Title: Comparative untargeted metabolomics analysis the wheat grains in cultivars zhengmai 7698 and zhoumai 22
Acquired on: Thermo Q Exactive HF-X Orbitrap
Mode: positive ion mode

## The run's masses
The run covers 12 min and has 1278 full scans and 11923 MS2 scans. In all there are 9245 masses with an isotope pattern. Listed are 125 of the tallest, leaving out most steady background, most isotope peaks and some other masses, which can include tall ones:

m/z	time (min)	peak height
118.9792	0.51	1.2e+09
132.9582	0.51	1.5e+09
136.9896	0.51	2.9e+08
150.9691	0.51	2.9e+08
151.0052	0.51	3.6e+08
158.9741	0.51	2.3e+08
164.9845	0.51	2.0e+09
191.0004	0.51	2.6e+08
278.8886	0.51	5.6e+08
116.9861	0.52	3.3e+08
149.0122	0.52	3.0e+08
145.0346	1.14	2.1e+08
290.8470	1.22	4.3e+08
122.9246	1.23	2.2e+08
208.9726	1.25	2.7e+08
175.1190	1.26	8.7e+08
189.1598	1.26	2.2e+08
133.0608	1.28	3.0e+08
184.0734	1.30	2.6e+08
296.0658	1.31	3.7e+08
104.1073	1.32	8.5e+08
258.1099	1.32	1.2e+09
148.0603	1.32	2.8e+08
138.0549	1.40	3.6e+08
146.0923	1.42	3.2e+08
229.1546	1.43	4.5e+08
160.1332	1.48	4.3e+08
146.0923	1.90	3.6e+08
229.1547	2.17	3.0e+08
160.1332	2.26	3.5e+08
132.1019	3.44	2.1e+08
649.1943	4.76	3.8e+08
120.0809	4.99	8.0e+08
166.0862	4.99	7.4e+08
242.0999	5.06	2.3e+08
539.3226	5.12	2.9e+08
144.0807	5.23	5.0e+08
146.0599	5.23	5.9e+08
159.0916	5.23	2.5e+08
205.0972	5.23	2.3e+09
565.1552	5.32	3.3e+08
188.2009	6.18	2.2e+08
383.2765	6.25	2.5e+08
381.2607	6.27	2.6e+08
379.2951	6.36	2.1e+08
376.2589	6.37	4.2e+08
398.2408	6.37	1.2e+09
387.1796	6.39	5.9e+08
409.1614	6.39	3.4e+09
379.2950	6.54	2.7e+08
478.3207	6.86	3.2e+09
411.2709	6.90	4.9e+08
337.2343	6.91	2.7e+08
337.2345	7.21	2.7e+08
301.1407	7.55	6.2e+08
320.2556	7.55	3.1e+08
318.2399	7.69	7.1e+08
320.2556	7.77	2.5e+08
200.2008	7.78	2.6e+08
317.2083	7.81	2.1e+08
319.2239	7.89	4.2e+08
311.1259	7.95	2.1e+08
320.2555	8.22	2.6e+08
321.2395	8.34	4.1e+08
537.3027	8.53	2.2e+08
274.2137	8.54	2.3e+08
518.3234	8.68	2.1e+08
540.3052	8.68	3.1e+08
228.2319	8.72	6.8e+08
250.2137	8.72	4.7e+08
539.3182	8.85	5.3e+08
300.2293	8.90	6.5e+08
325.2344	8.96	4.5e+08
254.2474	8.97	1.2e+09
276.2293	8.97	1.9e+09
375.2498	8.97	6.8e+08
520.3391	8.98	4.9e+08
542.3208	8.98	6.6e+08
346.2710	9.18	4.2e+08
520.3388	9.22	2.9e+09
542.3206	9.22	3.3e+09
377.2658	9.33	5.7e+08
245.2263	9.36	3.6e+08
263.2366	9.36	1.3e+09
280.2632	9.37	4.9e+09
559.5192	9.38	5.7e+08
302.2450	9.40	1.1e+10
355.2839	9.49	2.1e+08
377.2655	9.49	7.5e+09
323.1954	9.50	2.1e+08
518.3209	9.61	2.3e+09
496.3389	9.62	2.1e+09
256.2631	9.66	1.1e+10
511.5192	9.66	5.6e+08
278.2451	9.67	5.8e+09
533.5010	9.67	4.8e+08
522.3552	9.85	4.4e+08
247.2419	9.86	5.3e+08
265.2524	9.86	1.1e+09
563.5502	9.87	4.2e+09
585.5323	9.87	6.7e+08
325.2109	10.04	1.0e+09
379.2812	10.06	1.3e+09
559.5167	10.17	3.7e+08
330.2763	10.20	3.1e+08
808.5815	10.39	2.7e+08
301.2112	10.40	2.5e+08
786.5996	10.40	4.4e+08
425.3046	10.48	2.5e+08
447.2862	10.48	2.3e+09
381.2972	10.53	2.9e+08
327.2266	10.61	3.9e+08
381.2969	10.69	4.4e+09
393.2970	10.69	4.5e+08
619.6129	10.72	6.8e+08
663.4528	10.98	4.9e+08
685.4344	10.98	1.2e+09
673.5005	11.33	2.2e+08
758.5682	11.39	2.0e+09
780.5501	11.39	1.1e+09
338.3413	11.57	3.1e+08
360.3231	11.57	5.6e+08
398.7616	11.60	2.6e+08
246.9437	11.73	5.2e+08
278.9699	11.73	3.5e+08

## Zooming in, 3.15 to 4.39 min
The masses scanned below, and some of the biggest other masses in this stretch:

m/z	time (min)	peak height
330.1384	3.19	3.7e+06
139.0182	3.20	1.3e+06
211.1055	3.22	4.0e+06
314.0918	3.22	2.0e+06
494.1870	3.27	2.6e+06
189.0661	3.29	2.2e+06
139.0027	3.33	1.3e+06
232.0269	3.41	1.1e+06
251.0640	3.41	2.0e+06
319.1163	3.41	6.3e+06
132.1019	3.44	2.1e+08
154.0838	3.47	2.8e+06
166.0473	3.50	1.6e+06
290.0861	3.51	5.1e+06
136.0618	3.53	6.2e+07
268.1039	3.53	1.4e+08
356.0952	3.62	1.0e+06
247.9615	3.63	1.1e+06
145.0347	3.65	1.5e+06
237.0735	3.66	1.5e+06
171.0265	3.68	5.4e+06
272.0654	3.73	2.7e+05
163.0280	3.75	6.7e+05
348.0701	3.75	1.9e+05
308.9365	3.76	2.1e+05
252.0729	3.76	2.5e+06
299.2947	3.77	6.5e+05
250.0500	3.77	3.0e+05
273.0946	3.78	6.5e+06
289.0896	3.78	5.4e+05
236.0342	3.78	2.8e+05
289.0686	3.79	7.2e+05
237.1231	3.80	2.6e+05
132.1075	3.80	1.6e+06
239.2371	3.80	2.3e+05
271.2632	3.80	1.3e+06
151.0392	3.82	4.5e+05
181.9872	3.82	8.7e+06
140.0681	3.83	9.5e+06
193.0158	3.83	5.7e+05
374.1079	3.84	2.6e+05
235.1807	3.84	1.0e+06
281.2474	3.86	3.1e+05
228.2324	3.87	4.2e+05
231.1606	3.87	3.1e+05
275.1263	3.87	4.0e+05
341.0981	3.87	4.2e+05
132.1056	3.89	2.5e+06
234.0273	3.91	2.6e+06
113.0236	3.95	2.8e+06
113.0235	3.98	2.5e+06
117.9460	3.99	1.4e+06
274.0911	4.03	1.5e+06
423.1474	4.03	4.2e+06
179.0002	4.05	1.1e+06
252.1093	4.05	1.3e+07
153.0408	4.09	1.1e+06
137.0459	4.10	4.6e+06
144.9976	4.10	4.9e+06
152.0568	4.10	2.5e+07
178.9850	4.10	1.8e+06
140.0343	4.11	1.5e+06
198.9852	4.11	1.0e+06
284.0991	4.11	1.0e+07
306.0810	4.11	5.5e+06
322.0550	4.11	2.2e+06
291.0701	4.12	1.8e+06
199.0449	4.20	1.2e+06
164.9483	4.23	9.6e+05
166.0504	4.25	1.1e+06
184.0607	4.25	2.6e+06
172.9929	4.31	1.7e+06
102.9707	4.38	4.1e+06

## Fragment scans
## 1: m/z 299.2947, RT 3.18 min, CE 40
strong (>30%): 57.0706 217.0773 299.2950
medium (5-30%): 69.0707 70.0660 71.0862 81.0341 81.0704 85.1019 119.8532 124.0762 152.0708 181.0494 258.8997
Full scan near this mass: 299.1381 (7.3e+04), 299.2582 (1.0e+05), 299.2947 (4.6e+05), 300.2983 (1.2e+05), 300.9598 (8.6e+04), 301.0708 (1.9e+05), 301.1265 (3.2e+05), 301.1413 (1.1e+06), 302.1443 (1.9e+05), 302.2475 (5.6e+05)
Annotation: By mass alone: 85.1019 C6H13+, 81.0704 C6H9+, 81.0341 C5H5O+, 71.0862 C5H11+, 70.0660 C4H8N+, 69.0707 C5H9+, 57.0706 C4H9+.

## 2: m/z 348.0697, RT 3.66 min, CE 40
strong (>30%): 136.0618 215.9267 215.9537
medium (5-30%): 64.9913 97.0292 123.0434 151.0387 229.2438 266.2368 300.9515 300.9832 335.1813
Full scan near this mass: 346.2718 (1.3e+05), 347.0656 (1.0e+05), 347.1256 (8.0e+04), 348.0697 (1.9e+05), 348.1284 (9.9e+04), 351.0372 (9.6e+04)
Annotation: Tentatively adenosine 5'-monophosphate, Nc1ncnc2c1ncn2C1OC(COP(=O)(O)O)C(O)C1O or a related isomer (C10H14N5O7P, [M+H]+). Estimated probability 0.60.
Ranked candidates for C10H14N5O7P [M+H]+: adenosine 5'-monophosphate, Nc1ncnc2c1ncn2C1OC(COP(=O)(O)O)C(O)C1O: 39%; 2'-Adenylic acid, Nc1ncnc2c1ncn2C1OC(CO)C(O)C1OP(=O)(O)O: 3%; other: 58%
Fragment ions: m/z 97.0292 C5H5O2+

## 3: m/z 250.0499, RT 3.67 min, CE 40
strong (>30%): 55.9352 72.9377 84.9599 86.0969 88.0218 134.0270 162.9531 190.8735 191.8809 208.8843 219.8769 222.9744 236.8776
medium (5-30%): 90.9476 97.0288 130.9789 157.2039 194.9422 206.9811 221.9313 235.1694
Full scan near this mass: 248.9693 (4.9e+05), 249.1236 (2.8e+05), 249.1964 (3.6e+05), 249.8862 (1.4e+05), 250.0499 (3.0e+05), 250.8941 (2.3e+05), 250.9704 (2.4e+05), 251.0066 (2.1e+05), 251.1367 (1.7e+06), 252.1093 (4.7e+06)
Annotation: Reads as inorganic or metal-containing ion. Estimated probability 0.80. The spectrum may be mixed.

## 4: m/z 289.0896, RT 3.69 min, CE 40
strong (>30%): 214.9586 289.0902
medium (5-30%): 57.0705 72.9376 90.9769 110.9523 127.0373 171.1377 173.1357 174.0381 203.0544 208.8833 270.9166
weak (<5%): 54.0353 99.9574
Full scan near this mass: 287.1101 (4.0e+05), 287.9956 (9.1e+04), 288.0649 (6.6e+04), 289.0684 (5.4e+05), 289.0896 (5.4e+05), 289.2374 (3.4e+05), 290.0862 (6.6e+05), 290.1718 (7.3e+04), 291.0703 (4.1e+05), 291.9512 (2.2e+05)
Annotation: By mass alone: 57.0705 C4H9+. The spectrum may be mixed.

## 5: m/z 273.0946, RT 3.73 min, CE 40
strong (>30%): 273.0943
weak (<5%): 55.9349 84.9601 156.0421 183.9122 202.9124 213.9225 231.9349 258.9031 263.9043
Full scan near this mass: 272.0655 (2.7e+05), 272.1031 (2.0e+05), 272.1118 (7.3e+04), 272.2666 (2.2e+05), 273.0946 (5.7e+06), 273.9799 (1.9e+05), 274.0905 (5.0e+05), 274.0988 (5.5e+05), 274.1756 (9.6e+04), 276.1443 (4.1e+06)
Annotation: Reads as inorganic or metal-containing ion. Estimated probability 0.80.

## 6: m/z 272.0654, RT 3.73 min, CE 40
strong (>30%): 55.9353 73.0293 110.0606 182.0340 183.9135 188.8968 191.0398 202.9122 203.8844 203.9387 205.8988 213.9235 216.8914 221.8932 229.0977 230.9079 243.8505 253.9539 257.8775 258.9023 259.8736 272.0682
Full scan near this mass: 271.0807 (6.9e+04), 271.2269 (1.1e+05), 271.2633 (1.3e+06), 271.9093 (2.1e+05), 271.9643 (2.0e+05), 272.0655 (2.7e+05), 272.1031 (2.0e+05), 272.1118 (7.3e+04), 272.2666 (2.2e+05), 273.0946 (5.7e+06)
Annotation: By mass alone: 110.0606 C6H8NO+, 73.0293 C3H5O2+. The spectrum may be mixed.

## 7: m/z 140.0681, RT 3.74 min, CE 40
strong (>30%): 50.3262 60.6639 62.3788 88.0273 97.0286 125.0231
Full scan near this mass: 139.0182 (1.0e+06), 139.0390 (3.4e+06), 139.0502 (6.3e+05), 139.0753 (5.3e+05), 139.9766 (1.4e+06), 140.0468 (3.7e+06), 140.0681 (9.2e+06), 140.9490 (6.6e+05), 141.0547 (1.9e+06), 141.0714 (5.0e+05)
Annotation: Tentative composition C5H11NNaO2+. Possibly formed in the source. Much of the strong signal is not assigned to this ion.

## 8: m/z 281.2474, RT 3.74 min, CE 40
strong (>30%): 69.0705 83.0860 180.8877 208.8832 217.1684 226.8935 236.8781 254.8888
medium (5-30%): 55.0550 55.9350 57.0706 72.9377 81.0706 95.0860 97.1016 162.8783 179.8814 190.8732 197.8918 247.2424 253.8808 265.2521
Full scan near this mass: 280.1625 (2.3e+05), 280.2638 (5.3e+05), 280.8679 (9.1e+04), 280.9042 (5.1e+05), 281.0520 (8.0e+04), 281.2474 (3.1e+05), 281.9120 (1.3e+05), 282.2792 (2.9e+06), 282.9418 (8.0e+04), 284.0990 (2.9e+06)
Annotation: Tentative composition C18H33O2+. The call may need more than this one scan. Much of the strong signal is not assigned to this ion. The spectrum may be mixed.

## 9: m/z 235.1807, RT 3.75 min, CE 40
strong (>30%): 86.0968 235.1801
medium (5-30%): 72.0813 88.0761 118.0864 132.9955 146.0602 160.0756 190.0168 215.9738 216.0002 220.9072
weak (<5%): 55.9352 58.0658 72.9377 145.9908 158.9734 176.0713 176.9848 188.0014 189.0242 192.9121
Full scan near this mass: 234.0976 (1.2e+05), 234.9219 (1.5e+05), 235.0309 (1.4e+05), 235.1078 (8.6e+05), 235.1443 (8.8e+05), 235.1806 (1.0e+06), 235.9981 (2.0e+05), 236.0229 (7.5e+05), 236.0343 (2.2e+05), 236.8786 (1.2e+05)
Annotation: Ion C14H23N2O+, likely [M+H]+ of C14H22N2O; structure open. Estimated probability 0.89. Likely class: Benzene and substituted derivatives. The spectrum may be mixed.
Fragment ions: m/z 235.1801 precursor; m/z 88.0761 C4H10NO+; m/z 86.0968 C5H12N+; m/z 72.0813 C4H10N+

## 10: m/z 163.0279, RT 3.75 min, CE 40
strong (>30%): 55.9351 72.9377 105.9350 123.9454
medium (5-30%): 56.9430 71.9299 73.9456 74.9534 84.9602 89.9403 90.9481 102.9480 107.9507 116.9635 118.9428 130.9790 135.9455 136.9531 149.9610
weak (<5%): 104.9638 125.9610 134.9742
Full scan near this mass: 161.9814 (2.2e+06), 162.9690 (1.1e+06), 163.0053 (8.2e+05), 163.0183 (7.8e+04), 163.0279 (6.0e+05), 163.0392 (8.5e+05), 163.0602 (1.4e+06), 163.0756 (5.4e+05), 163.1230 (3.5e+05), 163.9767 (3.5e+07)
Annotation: Reads as inorganic or metal-containing ion. Estimated probability 0.80. The spectrum may be mixed.

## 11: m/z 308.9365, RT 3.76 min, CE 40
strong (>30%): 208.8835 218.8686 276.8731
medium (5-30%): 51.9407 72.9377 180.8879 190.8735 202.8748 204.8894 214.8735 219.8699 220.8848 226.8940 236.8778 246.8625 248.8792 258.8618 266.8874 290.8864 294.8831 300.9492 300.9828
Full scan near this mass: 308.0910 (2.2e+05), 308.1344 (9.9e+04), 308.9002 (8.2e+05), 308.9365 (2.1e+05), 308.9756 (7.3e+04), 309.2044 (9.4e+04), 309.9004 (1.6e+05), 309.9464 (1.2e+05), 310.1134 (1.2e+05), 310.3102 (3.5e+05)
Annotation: Reads as inorganic or metal-containing ion. Estimated probability 0.80. The spectrum may be mixed.

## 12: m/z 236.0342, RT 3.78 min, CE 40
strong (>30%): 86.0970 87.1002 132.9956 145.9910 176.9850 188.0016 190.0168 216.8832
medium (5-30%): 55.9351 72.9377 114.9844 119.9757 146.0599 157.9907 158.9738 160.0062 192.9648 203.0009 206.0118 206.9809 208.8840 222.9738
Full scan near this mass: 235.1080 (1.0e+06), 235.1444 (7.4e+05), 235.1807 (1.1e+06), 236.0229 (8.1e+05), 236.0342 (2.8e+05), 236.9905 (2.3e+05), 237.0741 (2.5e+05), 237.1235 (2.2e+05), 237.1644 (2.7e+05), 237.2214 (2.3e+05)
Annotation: Probably not a sample metabolite as such: iron adduct ion, FeC8H15NO2Na+. Estimated probability 0.84. The spectrum may be mixed.

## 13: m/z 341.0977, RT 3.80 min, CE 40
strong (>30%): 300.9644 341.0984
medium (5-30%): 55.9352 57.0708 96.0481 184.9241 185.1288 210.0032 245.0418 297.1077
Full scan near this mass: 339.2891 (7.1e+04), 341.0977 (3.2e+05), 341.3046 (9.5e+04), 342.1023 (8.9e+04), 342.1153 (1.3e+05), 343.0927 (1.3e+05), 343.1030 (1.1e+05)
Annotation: Neutral losses: CO2 to 297.1077. By mass alone: 57.0708 C4H9+.

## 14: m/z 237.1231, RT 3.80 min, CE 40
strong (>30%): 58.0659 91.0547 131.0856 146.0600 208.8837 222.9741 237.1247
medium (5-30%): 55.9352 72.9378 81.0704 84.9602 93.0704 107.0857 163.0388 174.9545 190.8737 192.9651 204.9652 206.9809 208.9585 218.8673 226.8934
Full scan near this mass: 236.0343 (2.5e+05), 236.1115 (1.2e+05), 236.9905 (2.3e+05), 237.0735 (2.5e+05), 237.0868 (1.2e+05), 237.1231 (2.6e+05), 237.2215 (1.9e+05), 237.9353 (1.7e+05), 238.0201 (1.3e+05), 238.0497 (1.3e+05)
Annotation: Neutral losses: C3H9NO2 to 146.0600. By mass alone: 131.0856 C10H11+, 107.0857 C8H11+, 93.0704 C7H9+, 91.0547 C7H7+, 81.0704 C6H9+, 58.0659 C3H8N+. The spectrum may be mixed.

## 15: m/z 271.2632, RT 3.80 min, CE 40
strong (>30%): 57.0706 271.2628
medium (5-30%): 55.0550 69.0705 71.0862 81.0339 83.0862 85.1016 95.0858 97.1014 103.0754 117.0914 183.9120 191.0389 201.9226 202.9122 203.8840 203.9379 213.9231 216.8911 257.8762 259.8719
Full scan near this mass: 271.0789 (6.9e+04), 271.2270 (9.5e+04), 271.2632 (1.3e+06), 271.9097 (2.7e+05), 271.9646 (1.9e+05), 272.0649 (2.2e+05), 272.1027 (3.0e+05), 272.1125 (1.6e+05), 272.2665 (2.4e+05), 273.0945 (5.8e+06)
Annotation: Ion C17H35O2+, likely [M+H]+ of C17H34O2; structure open.

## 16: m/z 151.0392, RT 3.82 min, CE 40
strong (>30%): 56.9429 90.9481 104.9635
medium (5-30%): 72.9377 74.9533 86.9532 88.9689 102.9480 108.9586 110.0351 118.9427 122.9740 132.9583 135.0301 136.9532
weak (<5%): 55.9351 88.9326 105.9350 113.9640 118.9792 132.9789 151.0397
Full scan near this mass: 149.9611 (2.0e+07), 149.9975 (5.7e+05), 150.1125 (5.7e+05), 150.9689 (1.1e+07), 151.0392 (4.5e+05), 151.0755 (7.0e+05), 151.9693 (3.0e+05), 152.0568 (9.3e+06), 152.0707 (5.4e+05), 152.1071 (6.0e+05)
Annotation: Reads as inorganic or metal-containing ion. Estimated probability 0.80. The spectrum may be mixed.

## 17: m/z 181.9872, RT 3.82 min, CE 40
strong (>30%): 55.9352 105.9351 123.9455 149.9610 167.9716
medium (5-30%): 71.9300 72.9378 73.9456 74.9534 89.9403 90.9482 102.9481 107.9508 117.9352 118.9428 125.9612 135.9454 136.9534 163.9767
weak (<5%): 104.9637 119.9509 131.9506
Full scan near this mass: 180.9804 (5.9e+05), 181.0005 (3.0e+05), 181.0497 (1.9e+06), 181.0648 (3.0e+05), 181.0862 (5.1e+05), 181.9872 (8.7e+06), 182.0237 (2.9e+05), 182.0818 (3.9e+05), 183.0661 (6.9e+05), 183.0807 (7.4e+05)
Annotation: Reads as inorganic or metal-containing ion. Estimated probability 0.80.

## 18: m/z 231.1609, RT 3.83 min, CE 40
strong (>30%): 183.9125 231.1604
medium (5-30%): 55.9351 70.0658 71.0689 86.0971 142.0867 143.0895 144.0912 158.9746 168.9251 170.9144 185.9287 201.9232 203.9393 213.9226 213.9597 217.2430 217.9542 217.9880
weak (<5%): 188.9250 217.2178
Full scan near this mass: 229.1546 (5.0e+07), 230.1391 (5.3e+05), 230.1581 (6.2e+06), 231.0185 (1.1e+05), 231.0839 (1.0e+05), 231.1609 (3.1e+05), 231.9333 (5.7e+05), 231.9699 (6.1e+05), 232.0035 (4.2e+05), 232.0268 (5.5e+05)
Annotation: By mass alone: 86.0971 C5H12N+, 70.0658 C4H8N+. The spectrum may be mixed.

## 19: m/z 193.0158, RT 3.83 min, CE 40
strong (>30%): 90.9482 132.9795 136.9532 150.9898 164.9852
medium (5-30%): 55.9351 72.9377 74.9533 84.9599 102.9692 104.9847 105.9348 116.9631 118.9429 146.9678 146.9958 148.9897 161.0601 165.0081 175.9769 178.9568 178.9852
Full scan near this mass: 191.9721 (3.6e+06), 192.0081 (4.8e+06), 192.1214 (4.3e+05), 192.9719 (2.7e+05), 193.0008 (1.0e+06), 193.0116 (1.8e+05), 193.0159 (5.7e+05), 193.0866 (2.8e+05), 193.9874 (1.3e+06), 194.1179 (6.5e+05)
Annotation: Reads as inorganic or metal-containing ion. Estimated probability 0.80. The spectrum may be mixed.

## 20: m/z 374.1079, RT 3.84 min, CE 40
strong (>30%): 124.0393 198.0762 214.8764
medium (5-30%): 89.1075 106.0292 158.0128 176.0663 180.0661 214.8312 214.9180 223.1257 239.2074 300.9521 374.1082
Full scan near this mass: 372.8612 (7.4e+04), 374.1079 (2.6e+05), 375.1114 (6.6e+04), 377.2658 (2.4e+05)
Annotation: Tentative composition C15H20NO10+. Estimated probability 0.79.
Fragment ions: m/z 374.1082 precursor; m/z 198.0762 C9H12NO4+; m/z 180.0661 C9H10NO3+; m/z 124.0393 C6H6NO2+; m/z 106.0292 C6H4NO+

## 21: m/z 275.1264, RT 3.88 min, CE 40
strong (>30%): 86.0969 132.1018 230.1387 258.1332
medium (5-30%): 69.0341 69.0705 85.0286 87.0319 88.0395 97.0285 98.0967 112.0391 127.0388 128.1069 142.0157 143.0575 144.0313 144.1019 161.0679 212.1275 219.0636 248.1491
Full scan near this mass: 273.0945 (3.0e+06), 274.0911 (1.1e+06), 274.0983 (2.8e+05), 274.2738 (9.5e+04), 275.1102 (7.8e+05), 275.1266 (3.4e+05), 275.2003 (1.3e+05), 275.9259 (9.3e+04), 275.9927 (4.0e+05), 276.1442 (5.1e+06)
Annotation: By mass alone: 112.0391 C5H6NO2+, 98.0967 C6H12N+, 97.0285 C5H5O2+, 88.0395 C3H6NO2+, 86.0969 C5H12N+, 85.0286 C4H5O2+, 69.0705 C5H9+, 69.0341 C4H5O+. The spectrum may be mixed.

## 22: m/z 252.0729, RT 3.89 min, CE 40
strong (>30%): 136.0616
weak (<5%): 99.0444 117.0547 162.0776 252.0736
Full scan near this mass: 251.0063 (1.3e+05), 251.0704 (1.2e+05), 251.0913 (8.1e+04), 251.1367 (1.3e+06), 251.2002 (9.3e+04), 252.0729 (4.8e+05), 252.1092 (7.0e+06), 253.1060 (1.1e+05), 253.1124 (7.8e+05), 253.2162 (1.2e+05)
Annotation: Ion C9H10N5O4+, likely [M+H]+ of C9H9N5O4; structure open. Estimated probability 0.86. The spectrum may be mixed.
Ranked candidates for C9H9N5O4 [M+H]+: 2-(6-aminopurin-9-yl)butanedioic acid, Nc1ncnc2c1ncn2C(CC(=O)O)C(=O)O: 48%; other: 52%

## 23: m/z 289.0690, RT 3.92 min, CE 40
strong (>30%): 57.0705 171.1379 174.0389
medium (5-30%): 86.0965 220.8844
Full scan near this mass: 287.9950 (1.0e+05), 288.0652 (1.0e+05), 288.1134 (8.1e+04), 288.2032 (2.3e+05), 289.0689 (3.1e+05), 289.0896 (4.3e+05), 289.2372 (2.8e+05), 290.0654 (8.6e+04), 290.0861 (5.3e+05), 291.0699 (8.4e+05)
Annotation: By mass alone: 86.0965 C5H12N+, 57.0705 C4H9+. The spectrum may be mixed.

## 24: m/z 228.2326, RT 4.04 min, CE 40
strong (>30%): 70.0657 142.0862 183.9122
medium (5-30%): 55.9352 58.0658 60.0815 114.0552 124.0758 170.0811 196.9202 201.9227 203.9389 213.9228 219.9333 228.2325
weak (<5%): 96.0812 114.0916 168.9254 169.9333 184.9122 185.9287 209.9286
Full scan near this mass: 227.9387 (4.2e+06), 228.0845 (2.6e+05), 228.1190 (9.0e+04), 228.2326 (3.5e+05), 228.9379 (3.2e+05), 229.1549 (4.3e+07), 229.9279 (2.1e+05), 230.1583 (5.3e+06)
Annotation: By mass alone: 70.0657 C4H8N+, 60.0815 C3H10N+, 58.0658 C3H8N+. The spectrum may be mixed.

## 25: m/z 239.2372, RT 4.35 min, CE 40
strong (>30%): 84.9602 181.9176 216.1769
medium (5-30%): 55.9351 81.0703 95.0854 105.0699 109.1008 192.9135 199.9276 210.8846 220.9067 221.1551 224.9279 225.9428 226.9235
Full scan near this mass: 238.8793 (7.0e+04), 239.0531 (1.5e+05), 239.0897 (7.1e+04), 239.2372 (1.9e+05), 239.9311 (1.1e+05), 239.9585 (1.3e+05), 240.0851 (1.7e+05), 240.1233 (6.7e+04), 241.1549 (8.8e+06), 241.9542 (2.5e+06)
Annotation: Tentative composition C16H31O+. This ion alone may not settle the call. Much of the strong signal is not assigned to this ion. The spectrum may be mixed.

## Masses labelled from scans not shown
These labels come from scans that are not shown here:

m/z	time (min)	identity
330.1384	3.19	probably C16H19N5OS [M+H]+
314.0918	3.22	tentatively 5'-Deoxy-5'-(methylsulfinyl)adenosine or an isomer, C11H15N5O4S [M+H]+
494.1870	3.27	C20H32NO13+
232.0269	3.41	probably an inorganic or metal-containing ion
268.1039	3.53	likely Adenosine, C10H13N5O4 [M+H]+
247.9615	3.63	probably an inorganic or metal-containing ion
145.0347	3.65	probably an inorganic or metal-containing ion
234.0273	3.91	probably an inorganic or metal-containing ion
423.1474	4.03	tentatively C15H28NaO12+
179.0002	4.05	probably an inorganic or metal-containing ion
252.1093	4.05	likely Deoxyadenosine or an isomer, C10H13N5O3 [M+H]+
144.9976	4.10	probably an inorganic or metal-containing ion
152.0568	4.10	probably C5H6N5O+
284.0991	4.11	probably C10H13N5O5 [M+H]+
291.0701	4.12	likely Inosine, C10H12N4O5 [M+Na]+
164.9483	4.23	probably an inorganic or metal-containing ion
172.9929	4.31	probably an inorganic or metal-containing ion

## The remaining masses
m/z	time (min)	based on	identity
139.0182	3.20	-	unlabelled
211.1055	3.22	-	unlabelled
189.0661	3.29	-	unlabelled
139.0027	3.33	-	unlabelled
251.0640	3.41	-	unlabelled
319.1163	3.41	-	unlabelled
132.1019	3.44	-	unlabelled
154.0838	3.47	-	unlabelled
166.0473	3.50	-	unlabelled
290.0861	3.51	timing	probably [M+Na]+ of the molecule that gives 268.1039 (likely Adenosine)
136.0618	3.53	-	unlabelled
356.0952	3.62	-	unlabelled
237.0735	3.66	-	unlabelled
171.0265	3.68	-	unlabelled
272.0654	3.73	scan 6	unlabelled
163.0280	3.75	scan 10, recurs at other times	probably an inorganic or metal-containing ion (perhaps background, or a peak's tail)
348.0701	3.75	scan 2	tentatively adenosine 5'-monophosphate or an isomer, C10H14N5O7P [M+H]+
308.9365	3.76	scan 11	probably an inorganic or metal-containing ion
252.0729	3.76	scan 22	probably C9H9N5O4 [M+H]+ (the spectrum may be mixed)
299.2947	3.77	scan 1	unlabelled
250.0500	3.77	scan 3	probably an inorganic or metal-containing ion
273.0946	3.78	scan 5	probably an inorganic or metal-containing ion
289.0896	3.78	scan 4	unlabelled
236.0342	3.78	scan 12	probably an iron adduct ion
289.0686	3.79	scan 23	unlabelled
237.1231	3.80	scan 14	unlabelled
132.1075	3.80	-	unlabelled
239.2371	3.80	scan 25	tentatively C16H31O+ (the spectrum may be mixed)
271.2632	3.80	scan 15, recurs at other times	probably C17H34O2 [M+H]+ (perhaps background, or a peak's tail)
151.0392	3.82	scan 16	probably an inorganic or metal-containing ion
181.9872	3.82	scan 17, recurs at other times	probably an inorganic or metal-containing ion (perhaps background, or a peak's tail)
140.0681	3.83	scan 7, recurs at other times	tentatively C5H11NNaO2+ (the spectrum may be mixed) (perhaps background, or a peak's tail)
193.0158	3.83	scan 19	probably an inorganic or metal-containing ion
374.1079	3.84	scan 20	tentatively C15H20NO10+
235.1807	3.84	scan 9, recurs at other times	probably C14H22N2O [M+H]+ (the spectrum may be mixed) (perhaps background, or a peak's tail)
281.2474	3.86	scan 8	tentatively C18H33O2+ (the spectrum may be mixed)
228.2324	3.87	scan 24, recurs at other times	unlabelled (perhaps background, or a peak's tail)
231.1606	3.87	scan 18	unlabelled
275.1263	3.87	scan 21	unlabelled
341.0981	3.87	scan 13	unlabelled
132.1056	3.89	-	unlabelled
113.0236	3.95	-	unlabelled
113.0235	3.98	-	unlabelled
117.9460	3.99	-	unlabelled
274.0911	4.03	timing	probably [M+Na]+ of the molecule that gives 252.1093 (likely Deoxyadenosine or an isomer)
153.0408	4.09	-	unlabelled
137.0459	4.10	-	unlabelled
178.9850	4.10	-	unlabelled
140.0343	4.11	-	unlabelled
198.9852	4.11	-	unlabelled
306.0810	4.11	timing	probably [M+Na]+ of the molecule that gives 284.0991 (C10H13N5O5)
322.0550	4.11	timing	probably [M+K]+ of the molecule that gives 284.0991 (C10H13N5O5)
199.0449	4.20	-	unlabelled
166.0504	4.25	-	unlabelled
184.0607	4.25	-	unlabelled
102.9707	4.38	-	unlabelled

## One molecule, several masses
- At 3.53 min, 2 masses probably come from one molecule, likely Adenosine (C10H13N5O4): 268.1039 [M+H]+ and 290.0861 [M+Na]+.
- At 4.05 min, 2 masses probably come from one molecule, likely Deoxyadenosine or an isomer (C10H13N5O3): 252.1093 [M+H]+ and 274.0911 [M+Na]+.
- At 4.11 min, 3 masses probably come from one molecule, C10H13N5O5: 284.0991 [M+H]+, 306.0810 [M+Na]+ and 322.0550 [M+K]+.